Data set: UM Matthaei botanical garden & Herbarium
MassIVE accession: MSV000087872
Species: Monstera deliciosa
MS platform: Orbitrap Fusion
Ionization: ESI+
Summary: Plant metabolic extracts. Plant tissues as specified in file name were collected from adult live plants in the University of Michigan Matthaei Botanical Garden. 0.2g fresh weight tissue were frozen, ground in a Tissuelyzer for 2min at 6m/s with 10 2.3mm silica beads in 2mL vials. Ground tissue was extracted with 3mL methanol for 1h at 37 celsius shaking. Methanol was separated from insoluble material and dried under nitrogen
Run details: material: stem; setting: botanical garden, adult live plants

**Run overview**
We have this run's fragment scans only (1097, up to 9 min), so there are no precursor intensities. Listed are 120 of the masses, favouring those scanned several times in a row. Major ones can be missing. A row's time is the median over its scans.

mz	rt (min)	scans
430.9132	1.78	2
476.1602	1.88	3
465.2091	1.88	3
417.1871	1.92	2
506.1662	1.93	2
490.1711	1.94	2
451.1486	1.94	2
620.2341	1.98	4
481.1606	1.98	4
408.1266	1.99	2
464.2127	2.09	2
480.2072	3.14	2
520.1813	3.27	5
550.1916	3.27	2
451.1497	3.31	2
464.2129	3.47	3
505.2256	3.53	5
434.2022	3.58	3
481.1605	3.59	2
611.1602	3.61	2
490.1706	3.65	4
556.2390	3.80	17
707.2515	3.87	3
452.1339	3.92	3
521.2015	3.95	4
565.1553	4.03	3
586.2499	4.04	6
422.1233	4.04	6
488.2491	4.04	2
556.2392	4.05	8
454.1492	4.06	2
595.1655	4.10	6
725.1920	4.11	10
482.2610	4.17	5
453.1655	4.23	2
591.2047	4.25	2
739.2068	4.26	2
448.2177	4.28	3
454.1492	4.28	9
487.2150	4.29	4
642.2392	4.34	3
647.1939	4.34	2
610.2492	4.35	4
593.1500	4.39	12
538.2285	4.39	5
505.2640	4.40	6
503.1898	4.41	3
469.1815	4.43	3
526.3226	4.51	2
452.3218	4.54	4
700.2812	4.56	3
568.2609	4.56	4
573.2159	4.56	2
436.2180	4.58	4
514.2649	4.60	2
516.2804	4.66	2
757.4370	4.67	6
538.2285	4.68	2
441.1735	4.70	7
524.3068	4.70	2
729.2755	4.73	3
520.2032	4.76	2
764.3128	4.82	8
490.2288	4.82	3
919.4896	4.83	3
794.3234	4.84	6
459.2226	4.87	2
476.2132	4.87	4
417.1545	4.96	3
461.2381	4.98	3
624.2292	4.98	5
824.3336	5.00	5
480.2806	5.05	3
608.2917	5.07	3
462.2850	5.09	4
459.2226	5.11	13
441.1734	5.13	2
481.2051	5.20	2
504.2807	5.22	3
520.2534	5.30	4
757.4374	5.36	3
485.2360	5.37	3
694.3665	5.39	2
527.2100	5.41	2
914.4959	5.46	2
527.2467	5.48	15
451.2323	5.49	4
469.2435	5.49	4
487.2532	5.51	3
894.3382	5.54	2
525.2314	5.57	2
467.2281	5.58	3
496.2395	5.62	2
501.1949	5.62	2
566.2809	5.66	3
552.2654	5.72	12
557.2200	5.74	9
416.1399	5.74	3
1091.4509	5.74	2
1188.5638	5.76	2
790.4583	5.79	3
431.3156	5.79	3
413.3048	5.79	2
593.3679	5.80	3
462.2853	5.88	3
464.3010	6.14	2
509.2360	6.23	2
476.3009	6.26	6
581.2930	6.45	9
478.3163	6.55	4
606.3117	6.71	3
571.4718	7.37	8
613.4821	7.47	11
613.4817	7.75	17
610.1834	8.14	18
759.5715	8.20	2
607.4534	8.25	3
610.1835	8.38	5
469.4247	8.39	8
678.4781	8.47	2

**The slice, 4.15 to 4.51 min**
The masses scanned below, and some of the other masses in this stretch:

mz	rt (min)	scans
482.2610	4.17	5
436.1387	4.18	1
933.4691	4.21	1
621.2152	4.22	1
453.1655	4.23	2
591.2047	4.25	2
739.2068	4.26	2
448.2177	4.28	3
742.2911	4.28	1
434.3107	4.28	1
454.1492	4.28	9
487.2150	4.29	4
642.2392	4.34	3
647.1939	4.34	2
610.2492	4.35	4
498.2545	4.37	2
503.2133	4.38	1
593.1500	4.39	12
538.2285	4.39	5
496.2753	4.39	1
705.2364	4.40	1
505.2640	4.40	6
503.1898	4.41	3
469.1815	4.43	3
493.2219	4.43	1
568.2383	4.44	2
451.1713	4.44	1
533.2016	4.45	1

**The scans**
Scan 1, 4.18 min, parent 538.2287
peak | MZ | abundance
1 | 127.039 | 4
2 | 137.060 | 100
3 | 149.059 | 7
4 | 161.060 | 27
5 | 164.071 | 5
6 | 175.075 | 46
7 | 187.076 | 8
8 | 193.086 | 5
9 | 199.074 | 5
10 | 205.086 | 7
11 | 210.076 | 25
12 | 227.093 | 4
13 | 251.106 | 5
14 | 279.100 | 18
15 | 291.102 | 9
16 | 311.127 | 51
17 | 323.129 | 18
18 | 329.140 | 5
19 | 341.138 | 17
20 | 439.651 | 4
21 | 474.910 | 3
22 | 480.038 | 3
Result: Ion formula C26H36NO11+; adduct and structure open. Likely class: 2-arylbenzofuran flavonoids.
Fragment ions:
137.060 = C8H9O2+
149.059 = C9H9O2+
161.060 = C10H9O2+
164.071 = C9H10NO2+
175.075 = C11H11O2+
193.086 = C11H13O3+
199.074 = C13H11O2+
205.086 = C12H13O3+
210.076 = C10H12NO4+
251.106 = C17H15O2+
291.102 = C19H15O3+
311.127 = C19H19O4+
341.138 = C20H21O5+

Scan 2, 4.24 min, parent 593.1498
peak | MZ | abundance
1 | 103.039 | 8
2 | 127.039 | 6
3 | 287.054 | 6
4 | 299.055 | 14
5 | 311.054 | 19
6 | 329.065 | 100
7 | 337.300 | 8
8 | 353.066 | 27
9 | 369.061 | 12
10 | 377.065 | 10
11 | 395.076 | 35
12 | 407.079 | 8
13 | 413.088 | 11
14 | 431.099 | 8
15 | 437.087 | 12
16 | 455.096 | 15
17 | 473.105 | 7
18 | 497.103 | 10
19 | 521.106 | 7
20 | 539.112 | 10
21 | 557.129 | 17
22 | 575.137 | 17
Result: C27H29O15+; most likely C27H28O15 as [M+H]+. No structure assigned. Likely class: Flavonoids.
Fragment ions:
103.039 = C4H7O3+
127.039 = C6H7O3+
287.054 = C15H11O6+
299.055 = C16H11O6+
311.054 = C17H11O6+
329.065 = C17H13O7+
353.066 = C19H13O7+
369.061 = C19H13O8+
395.076 = C21H15O8+
413.088 = C21H17O9+
431.099 = C21H19O10+
455.096 = C23H19O10+
521.106 = C27H21O11+
557.129 = C27H25O13+
575.137 = C27H27O14+
Structure candidates for C27H28O15 [M+H]+, most likely first:
CC(O)(CC(=O)O)CC(=O)OCC1OC(c2c(O)cc3oc(-c4ccc(O)c(O)c4)cc(=O)c3c2O)C(O)C(O)C1O: 0.49
not listed: 0.51

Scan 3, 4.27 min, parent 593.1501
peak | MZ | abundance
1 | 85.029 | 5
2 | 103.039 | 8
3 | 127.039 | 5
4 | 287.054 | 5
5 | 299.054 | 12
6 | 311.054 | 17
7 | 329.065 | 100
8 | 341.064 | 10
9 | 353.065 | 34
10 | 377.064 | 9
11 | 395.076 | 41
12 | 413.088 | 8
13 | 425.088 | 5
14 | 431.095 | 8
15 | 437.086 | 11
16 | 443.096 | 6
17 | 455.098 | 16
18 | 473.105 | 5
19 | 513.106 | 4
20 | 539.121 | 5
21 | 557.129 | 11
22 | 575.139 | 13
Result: C27H29O15+; most likely C27H28O15 as [M+H]+. No structure assigned. Likely class: Flavonoids.
Fragment ions:
85.029 = C4H5O2+
103.039 = C4H7O3+
127.039 = C6H7O3+
287.054 = C15H11O6+
299.054 = C16H11O6+
311.054 = C17H11O6+
329.065 = C17H13O7+
353.065 = C19H13O7+
395.076 = C21H15O8+
413.088 = C21H17O9+
425.088 = C22H17O9+
431.095 = C21H19O10+
443.096 = C22H19O10+
455.098 = C23H19O10+
557.129 = C27H25O13+
575.139 = C27H27O14+
Structure candidates for C27H28O15 [M+H]+, most likely first:
CC(O)(CC(=O)O)CC(=O)OCC1OC(c2c(O)cc3oc(-c4ccc(O)c(O)c4)cc(=O)c3c2O)C(O)C(O)C1O: 0.49
not listed: 0.51

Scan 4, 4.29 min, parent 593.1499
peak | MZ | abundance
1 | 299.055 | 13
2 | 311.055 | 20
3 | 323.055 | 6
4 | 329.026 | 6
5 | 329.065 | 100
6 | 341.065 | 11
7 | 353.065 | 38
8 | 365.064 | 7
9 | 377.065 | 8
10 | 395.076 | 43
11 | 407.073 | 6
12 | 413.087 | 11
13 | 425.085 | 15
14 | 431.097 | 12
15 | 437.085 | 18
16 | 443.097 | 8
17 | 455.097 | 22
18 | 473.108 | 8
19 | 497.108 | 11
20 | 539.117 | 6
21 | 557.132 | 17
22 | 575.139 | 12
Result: C27H29O15+; most likely C27H28O15 as [M+H]+. No structure assigned.
Fragment ions:
299.055 = C16H11O6+
311.055 = C17H11O6+
323.055 = C18H11O6+
329.065 = C17H13O7+
341.065 = C18H13O7+
353.065 = C19H13O7+
365.064 = C20H13O7+
395.076 = C21H15O8+
413.087 = C21H17O9+
425.085 = C22H17O9+
431.097 = C21H19O10+
443.097 = C22H19O10+
455.097 = C23H19O10+
473.108 = C23H21O11+
497.108 = C25H21O11+
539.117 = C27H23O12+
575.139 = C27H27O14+
Structure candidates for C27H28O15 [M+H]+, most likely first:
CC(O)(CC(=O)O)CC(=O)OCC1OC(c2c(O)cc3oc(-c4ccc(O)c(O)c4)cc(=O)c3c2O)C(O)C(O)C1O: 0.49
not listed: 0.51

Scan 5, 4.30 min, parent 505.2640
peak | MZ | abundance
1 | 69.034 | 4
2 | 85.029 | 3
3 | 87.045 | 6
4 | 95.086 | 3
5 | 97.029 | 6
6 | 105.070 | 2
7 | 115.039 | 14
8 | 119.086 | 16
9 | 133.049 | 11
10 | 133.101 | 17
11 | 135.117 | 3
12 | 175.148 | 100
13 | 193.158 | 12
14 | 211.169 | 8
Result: Ion formula C24H41O11+; adduct and structure open.
Fragment ions:
87.045 = C4H7O2+
97.029 = C5H5O2+
115.039 = C5H7O3+
119.086 = C9H11+
133.049 = C5H9O4+
133.101 = C10H13+
175.148 = C13H19+
193.158 = C13H21O+
211.169 = C13H23O2+

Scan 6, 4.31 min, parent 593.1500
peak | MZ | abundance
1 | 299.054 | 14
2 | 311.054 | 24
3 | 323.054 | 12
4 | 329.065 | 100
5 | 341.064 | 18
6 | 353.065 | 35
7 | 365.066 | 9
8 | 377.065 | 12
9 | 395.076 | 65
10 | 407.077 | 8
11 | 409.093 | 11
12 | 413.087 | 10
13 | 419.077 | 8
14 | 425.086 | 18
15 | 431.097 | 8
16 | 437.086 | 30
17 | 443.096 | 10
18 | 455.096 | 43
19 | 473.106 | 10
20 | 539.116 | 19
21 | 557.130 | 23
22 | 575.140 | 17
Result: C27H29O15+; most likely C27H28O15 as [M+H]+. No structure assigned. Likely class: Flavonoids.
Fragment ions:
299.054 = C16H11O6+
311.054 = C17H11O6+
323.054 = C18H11O6+
329.065 = C17H13O7+
353.065 = C19H13O7+
365.066 = C20H13O7+
395.076 = C21H15O8+
409.093 = C22H17O8+
413.087 = C21H17O9+
425.086 = C22H17O9+
431.097 = C21H19O10+
443.096 = C22H19O10+
455.096 = C23H19O10+
473.106 = C23H21O11+
539.116 = C27H23O12+
557.130 = C27H25O13+
575.140 = C27H27O14+
Structure candidates for C27H28O15 [M+H]+, most likely first:
CC(O)(CC(=O)O)CC(=O)OCC1OC(c2c(O)cc3oc(-c4ccc(O)c(O)c4)cc(=O)c3c2O)C(O)C(O)C1O: 0.49
not listed: 0.51

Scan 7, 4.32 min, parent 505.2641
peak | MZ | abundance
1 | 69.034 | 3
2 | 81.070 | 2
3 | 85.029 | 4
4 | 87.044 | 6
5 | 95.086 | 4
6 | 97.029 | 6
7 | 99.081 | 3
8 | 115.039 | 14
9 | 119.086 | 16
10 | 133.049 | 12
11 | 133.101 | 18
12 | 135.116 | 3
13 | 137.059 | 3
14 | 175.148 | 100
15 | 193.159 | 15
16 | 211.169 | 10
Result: Ion formula C24H41O11+; adduct and structure open.
Fragment ions:
87.044 = C4H7O2+
95.086 = C7H11+
97.029 = C5H5O2+
115.039 = C5H7O3+
119.086 = C9H11+
133.049 = C5H9O4+
133.101 = C10H13+
175.148 = C13H19+
193.159 = C13H21O+
211.169 = C13H23O2+

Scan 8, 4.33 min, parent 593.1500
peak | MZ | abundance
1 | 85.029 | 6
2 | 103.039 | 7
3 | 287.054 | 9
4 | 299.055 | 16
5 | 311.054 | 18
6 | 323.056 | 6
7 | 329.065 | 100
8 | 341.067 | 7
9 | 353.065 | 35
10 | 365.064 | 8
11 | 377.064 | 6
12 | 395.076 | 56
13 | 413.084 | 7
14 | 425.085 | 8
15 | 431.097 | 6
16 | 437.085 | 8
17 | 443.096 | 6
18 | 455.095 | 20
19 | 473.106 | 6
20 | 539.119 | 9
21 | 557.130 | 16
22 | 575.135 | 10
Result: C27H29O15+; most likely C27H28O15 as [M+H]+. No structure assigned. Likely class: Flavonoids.
Fragment ions:
85.029 = C4H5O2+
103.039 = C4H7O3+
287.054 = C15H11O6+
299.055 = C16H11O6+
311.054 = C17H11O6+
323.056 = C18H11O6+
329.065 = C17H13O7+
353.065 = C19H13O7+
365.064 = C20H13O7+
395.076 = C21H15O8+
425.085 = C22H17O9+
431.097 = C21H19O10+
443.096 = C22H19O10+
455.095 = C23H19O10+
473.106 = C23H21O11+
539.119 = C27H23O12+
557.130 = C27H25O13+
Structure candidates for C27H28O15 [M+H]+, most likely first:
CC(O)(CC(=O)O)CC(=O)OCC1OC(c2c(O)cc3oc(-c4ccc(O)c(O)c4)cc(=O)c3c2O)C(O)C(O)C1O: 0.49
not listed: 0.51

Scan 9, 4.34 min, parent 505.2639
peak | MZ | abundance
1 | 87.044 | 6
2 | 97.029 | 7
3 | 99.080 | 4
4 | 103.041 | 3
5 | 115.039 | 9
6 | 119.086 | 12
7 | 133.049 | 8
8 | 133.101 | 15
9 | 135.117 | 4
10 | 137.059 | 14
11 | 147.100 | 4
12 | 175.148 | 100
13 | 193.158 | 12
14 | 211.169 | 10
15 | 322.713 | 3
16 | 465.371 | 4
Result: Ion formula C24H41O11+; adduct and structure open.
Fragment ions:
87.044 = C4H7O2+
97.029 = C5H5O2+
115.039 = C5H7O3+
119.086 = C9H11+
133.049 = C5H9O4+
133.101 = C10H13+
137.059 = C8H9O2+
175.148 = C13H19+
193.158 = C13H21O+
211.169 = C13H23O2+

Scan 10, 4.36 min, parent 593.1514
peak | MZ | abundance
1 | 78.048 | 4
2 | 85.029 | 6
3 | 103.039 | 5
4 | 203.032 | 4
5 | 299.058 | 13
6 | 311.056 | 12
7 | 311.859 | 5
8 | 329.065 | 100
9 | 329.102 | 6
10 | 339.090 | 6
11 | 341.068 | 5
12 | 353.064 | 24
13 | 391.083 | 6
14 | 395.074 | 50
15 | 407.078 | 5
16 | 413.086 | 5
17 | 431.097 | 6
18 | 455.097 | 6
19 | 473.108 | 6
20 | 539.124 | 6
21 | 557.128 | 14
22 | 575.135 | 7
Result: C27H29O15+; most likely C27H28O15 as [M+H]+. No structure assigned. Likely class: Flavonoids.
Fragment ions:
85.029 = C4H5O2+
103.039 = C4H7O3+
311.056 = C17H11O6+
329.065 = C17H13O7+
329.102 = C18H17O6+
353.064 = C19H13O7+
395.074 = C21H15O8+
413.086 = C21H17O9+
431.097 = C21H19O10+
455.097 = C23H19O10+
473.108 = C23H21O11+
557.128 = C27H25O13+
Structure candidates for C27H28O15 [M+H]+, most likely first:
CC(O)(CC(=O)O)CC(=O)OCC1OC(c2c(O)cc3oc(-c4ccc(O)c(O)c4)cc(=O)c3c2O)C(O)C(O)C1O: 0.49
not listed: 0.51

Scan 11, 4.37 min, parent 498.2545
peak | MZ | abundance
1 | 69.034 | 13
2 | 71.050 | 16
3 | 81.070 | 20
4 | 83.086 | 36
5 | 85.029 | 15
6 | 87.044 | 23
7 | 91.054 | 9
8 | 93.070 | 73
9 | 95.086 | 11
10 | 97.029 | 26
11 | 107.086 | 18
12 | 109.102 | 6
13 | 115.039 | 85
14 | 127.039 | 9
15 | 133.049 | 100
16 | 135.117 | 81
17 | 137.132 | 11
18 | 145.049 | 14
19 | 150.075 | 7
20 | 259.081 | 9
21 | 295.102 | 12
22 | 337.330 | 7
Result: C21H40NO12+; most likely C21H36O12 as [M+NH4]+. No structure assigned.
Fragment ions:
69.034 = C4H5O+
71.050 = C4H7O+
81.070 = C6H9+
83.086 = C6H11+
85.029 = C4H5O2+
87.044 = C4H7O2+
91.054 = C7H7+
93.070 = C7H9+
95.086 = C7H11+
97.029 = C5H5O2+
107.086 = C8H11+
109.102 = C8H13+
115.039 = C5H7O3+
127.039 = C6H7O3+
133.049 = C5H9O4+
135.117 = C10H15+
137.132 = C10H17+
145.049 = C6H9O4+
150.075 = C5H12NO4+
259.081 = C11H15O7+
295.102 = C11H19O9+

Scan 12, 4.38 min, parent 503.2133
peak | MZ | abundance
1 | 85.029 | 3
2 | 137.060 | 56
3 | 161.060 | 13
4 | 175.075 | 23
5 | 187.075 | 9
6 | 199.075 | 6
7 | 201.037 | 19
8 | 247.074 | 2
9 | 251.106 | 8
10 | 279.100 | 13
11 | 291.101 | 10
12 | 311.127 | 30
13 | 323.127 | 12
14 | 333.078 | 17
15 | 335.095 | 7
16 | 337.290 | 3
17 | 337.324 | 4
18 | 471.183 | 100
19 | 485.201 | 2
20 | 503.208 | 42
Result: Tentative composition C23H35O12+. This scan alone may not settle the call.

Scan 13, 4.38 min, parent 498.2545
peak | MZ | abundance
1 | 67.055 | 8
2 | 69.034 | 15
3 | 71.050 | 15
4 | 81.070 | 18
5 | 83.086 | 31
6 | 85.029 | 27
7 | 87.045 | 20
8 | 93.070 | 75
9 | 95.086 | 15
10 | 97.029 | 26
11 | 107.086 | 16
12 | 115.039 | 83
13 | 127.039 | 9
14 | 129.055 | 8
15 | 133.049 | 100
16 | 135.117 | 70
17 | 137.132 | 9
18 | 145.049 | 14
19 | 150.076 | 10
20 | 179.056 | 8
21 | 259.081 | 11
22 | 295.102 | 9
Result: C21H40NO12+; most likely C21H36O12 as [M+NH4]+. No structure assigned.
Fragment ions:
67.055 = C5H7+
69.034 = C4H5O+
71.050 = C4H7O+
81.070 = C6H9+
83.086 = C6H11+
85.029 = C4H5O2+
87.045 = C4H7O2+
93.070 = C7H9+
95.086 = C7H11+
97.029 = C5H5O2+
107.086 = C8H11+
115.039 = C5H7O3+
127.039 = C6H7O3+
129.055 = C6H9O3+
133.049 = C5H9O4+
135.117 = C10H15+
137.132 = C10H17+
145.049 = C6H9O4+
150.076 = C5H12NO4+
179.056 = C6H11O6+
259.081 = C11H15O7+
295.102 = C11H19O9+

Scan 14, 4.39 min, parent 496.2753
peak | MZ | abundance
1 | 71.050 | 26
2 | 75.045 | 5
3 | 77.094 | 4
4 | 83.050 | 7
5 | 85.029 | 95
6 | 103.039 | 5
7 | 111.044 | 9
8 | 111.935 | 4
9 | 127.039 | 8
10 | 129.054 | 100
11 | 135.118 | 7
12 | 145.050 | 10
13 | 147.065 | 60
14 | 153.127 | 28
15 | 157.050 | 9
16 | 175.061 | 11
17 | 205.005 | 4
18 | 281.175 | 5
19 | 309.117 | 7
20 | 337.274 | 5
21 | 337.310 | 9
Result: C22H42NO11+; most likely C22H38O11 as [M+NH4]+. No structure assigned.
Fragment ions:
71.050 = C4H7O+
75.045 = C3H7O2+
83.050 = C5H7O+
85.029 = C4H5O2+
103.039 = C4H7O3+
111.044 = C6H7O2+
127.039 = C6H7O3+
129.054 = C6H9O3+
135.118 = C10H15+
145.050 = C6H9O4+
147.065 = C6H11O4+
153.127 = C10H17O+
157.050 = C7H9O4+
175.061 = C7H11O5+
309.117 = C12H21O9+
337.274 = C21H37O3+

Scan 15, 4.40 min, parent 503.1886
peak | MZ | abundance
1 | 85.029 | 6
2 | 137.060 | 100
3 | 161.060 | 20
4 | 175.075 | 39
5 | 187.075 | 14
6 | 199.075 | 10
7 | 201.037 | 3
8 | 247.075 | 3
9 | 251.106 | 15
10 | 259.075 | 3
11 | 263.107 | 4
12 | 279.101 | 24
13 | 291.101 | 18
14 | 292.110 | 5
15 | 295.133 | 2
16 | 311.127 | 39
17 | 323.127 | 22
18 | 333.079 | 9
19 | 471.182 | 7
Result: Ion formula C26H31O10+; adduct and structure open.
Fragment ions:
85.029 = C4H5O2+
137.060 = C8H9O2+
161.060 = C10H9O2+
175.075 = C11H11O2+
187.075 = C12H11O2+
199.075 = C13H11O2+
251.106 = C17H15O2+
279.101 = C18H15O3+
291.101 = C19H15O3+
311.127 = C19H19O4+
323.127 = C20H19O4+

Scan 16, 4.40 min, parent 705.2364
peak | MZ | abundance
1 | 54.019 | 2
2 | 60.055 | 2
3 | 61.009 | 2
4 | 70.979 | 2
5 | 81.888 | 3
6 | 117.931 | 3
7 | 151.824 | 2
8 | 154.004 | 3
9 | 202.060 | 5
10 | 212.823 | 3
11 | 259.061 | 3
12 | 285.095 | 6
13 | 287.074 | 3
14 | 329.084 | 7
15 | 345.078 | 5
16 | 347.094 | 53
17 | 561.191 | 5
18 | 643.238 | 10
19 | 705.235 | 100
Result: Tentative composition C32H42NaO16+.
Fragment ions:
202.060 = C10H11NaO3+•
259.061 = C14H11O5+
285.095 = C11H18NaO7+
287.074 = C10H16NaO8+
329.084 = C12H18NaO9+
345.078 = C12H18NaO10+
347.094 = C12H20NaO10+
643.238 = C31H40NaO13+
705.235 = C32H42NaO16+ (precursor)

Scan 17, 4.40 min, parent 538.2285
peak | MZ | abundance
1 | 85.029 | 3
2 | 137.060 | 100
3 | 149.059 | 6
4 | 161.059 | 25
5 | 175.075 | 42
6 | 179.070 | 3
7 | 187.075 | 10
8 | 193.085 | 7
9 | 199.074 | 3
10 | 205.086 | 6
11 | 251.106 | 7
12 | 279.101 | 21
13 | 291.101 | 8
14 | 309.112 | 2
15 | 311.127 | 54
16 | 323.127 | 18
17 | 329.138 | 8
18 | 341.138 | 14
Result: [M+NH4]+ of C26H32O11; a weak lead is COc1cc(C2Oc3c(OC)cc(C=CCO)cc3C2COC2OC(CO)C(O)C(O)C2O)ccc1O or something close to it. Likely class: 2-arylbenzofuran flavonoids.
Fragment ions:
137.060 = C8H9O2+
149.059 = C9H9O2+
161.059 = C10H9O2+
175.075 = C11H11O2+
187.075 = C12H11O2+
193.085 = C11H13O3+
205.086 = C12H13O3+
251.106 = C17H15O2+
279.101 = C18H15O3+
291.101 = C19H15O3+
311.127 = C19H19O4+
329.138 = C19H21O5+
341.138 = C20H21O5+

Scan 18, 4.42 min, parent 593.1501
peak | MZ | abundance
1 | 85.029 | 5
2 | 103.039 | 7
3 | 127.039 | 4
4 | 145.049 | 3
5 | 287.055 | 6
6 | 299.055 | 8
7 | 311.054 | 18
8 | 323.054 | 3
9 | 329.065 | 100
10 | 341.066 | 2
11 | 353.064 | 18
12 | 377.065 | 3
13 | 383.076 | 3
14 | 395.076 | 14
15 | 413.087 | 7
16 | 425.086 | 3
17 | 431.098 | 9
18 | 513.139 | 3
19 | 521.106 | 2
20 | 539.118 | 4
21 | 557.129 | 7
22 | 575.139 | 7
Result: C27H29O15+; most likely C27H28O15 as [M+H]+. No structure assigned. Likely class: Flavonoids.
Fragment ions:
85.029 = C4H5O2+
103.039 = C4H7O3+
127.039 = C6H7O3+
287.055 = C15H11O6+
299.055 = C16H11O6+
311.054 = C17H11O6+
329.065 = C17H13O7+
353.064 = C19H13O7+
395.076 = C21H15O8+
413.087 = C21H17O9+
431.098 = C21H19O10+
557.129 = C27H25O13+
575.139 = C27H27O14+
Structure candidates for C27H28O15 [M+H]+, most likely first:
CC(O)(CC(=O)O)CC(=O)OCC1OC(c2c(O)cc3oc(-c4ccc(O)c(O)c4)cc(=O)c3c2O)C(O)C(O)C1O: 0.49
not listed: 0.51

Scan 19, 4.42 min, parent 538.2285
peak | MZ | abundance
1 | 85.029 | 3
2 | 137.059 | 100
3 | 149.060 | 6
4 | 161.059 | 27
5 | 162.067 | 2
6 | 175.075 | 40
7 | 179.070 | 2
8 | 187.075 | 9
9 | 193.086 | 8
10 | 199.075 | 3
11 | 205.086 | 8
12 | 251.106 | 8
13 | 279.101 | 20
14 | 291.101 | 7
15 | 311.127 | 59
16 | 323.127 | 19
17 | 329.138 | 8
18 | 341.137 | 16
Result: C26H32O11, seen as [M+NH4]+. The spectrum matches Dehydrodiconiferyl alcohol 4-O-beta-D-glucopyranoside, COc1cc(C2Oc3c(OC)cc(C=CCO)cc3C2CO)ccc1OC1OC(CO)C(O)C(O)C1O (MSI level 2). A positional isomer or stereoisomer could give the same spectrum. Compound class: 2-arylbenzofuran flavonoids.
Fragment ions:
85.029 = C4H5O2+
137.059 = C8H9O2+
149.060 = C9H9O2+
161.059 = C10H9O2+
175.075 = C11H11O2+
187.075 = C12H11O2+
193.086 = C11H13O3+
199.075 = C13H11O2+
205.086 = C12H13O3+
251.106 = C17H15O2+
279.101 = C18H15O3+
291.101 = C19H15O3+
311.127 = C19H19O4+
329.138 = C19H21O5+
341.137 = C20H21O5+

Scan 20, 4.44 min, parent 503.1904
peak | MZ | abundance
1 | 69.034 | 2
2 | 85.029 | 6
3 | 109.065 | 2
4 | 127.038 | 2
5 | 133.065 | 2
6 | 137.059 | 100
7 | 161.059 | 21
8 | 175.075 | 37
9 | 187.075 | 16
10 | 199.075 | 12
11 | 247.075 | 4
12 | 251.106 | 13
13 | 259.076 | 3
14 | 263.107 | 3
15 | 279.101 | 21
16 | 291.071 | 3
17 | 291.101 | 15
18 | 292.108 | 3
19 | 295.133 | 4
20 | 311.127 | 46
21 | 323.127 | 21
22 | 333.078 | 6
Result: Elutes with scan 19, and the two masses fit one molecule, C26H32O11, as [M+NH4]+ there and [M+H-H2O]+ here. So this ion is probably C26H31O10+.
Fragment ions:
85.029 = C4H5O2+
137.059 = C8H9O2+
161.059 = C10H9O2+
175.075 = C11H11O2+
187.075 = C12H11O2+
199.075 = C13H11O2+
247.075 = C17H11O2+
251.106 = C17H15O2+
279.101 = C18H15O3+
291.101 = C19H15O3+
311.127 = C19H19O4+
323.127 = C20H19O4+

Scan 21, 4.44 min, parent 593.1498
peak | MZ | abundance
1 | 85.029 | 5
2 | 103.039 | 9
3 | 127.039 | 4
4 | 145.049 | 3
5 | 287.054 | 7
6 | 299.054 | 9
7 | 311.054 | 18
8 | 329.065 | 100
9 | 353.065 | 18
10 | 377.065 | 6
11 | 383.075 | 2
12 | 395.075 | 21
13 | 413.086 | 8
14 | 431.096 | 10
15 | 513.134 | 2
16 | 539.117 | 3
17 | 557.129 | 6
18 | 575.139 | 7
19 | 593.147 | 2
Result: Ion formula C27H29O15+; adduct and structure open. Likely class: Flavonoids.
Fragment ions:
85.029 = C4H5O2+
103.039 = C4H7O3+
127.039 = C6H7O3+
287.054 = C15H11O6+
299.054 = C16H11O6+
311.054 = C17H11O6+
329.065 = C17H13O7+
353.065 = C19H13O7+
395.075 = C21H15O8+
413.086 = C21H17O9+
431.096 = C21H19O10+
557.129 = C27H25O13+
575.139 = C27H27O14+
593.147 = C27H29O15+ (precursor)

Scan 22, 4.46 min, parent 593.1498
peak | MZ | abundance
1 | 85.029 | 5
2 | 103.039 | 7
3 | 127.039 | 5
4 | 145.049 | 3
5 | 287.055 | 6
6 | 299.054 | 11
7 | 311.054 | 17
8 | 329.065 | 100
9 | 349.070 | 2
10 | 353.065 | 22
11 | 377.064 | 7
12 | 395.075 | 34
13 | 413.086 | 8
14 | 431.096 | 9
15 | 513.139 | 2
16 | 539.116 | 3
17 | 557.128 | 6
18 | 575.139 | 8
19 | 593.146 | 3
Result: Ion formula C27H29O15+; adduct and structure open. Likely class: Flavonoids.
Fragment ions:
85.029 = C4H5O2+
103.039 = C4H7O3+
127.039 = C6H7O3+
287.055 = C15H11O6+
299.054 = C16H11O6+
311.054 = C17H11O6+
329.065 = C17H13O7+
353.065 = C19H13O7+
395.075 = C21H15O8+
413.086 = C21H17O9+
431.096 = C21H19O10+
557.128 = C27H25O13+
575.139 = C27H27O14+
593.146 = C27H29O15+ (precursor)

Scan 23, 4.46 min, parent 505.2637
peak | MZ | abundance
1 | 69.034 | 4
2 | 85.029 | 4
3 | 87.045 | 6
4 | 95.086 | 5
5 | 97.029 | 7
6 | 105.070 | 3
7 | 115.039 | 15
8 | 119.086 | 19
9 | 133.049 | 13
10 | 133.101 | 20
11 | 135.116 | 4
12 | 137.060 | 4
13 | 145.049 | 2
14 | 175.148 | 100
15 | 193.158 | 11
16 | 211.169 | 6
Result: Ion formula C24H41O11+; adduct and structure open.
Fragment ions:
85.029 = C4H5O2+
87.045 = C4H7O2+
95.086 = C7H11+
97.029 = C5H5O2+
115.039 = C5H7O3+
119.086 = C9H11+
133.049 = C5H9O4+
133.101 = C10H13+
175.148 = C13H19+
193.158 = C13H21O+
211.169 = C13H23O2+

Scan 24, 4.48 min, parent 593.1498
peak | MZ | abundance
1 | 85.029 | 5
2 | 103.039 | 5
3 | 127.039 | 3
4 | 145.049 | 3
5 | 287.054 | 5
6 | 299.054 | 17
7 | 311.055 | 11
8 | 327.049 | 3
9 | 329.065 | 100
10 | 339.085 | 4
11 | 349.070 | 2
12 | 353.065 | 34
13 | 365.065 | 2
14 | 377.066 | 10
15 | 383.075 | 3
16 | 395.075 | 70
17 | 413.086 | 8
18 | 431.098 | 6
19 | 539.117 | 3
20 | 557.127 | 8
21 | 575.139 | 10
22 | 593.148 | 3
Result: C27H29O15+; most likely C27H28O15 as [M+H]+. No structure assigned.
Fragment ions:
85.029 = C4H5O2+
103.039 = C4H7O3+
287.054 = C15H11O6+
299.054 = C16H11O6+
311.055 = C17H11O6+
329.065 = C17H13O7+
339.085 = C19H15O6+
353.065 = C19H13O7+
395.075 = C21H15O8+
413.086 = C21H17O9+
431.098 = C21H19O10+
557.127 = C27H25O13+
575.139 = C27H27O14+
593.148 = C27H29O15+ (precursor)
Structure candidates for C27H28O15 [M+H]+, most likely first:
CC(O)(CC(=O)O)CC(=O)OCC1OC(c2c(O)cc3oc(-c4ccc(O)c(O)c4)cc(=O)c3c2O)C(O)C(O)C1O: 0.49
not listed: 0.51

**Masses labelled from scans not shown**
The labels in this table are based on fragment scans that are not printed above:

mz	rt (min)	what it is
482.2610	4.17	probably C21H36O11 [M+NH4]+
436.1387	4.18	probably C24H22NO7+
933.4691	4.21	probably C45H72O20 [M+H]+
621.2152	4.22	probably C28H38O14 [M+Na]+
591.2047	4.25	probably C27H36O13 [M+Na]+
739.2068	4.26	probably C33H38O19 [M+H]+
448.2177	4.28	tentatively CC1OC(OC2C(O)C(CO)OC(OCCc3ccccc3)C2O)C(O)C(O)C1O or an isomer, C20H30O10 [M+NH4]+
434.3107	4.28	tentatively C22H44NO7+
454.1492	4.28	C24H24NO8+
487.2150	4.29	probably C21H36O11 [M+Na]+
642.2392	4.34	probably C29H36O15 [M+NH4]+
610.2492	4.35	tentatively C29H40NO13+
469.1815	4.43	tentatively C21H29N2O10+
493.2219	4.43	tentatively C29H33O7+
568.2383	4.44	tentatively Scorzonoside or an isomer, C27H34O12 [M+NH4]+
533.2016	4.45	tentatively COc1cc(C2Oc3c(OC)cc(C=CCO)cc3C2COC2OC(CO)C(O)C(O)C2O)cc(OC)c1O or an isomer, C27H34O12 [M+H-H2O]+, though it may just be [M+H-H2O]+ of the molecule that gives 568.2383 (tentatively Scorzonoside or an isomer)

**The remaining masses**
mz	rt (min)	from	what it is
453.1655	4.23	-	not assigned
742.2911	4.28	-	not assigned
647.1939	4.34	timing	probably [M+Na]+ of the molecule that gives 642.2392 (C29H36O15)
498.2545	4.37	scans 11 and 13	probably C21H36O12 [M+NH4]+
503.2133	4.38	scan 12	tentatively C23H35O12+
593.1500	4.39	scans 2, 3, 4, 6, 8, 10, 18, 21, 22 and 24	probably C27H28O15 [M+H]+
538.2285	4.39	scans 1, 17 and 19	putatively Dehydrodiconiferyl alcohol 4-O-beta-D-glucopyranoside or an isomer, C26H32O11 [M+NH4]+
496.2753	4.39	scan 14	probably C22H38O11 [M+NH4]+
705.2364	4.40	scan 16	tentatively C32H42NaO16+
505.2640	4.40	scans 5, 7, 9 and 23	C24H41O11+
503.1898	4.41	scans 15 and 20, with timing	probably [M+H-H2O]+ of the molecule that gives 538.2285 (C26H32O11)
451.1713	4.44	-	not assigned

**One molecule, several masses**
- At 4.34 min, 2 masses probably come from one molecule, C29H36O15: 642.2392 [M+NH4]+ and 647.1939 [M+Na]+.
- At 4.39 min, 2 masses probably come from one molecule, putatively Dehydrodiconiferyl alcohol 4-O-beta-D-glucopyranoside or an isomer (C26H32O11): 538.2285 [M+NH4]+ and 503.1898 [M+H-H2O]+.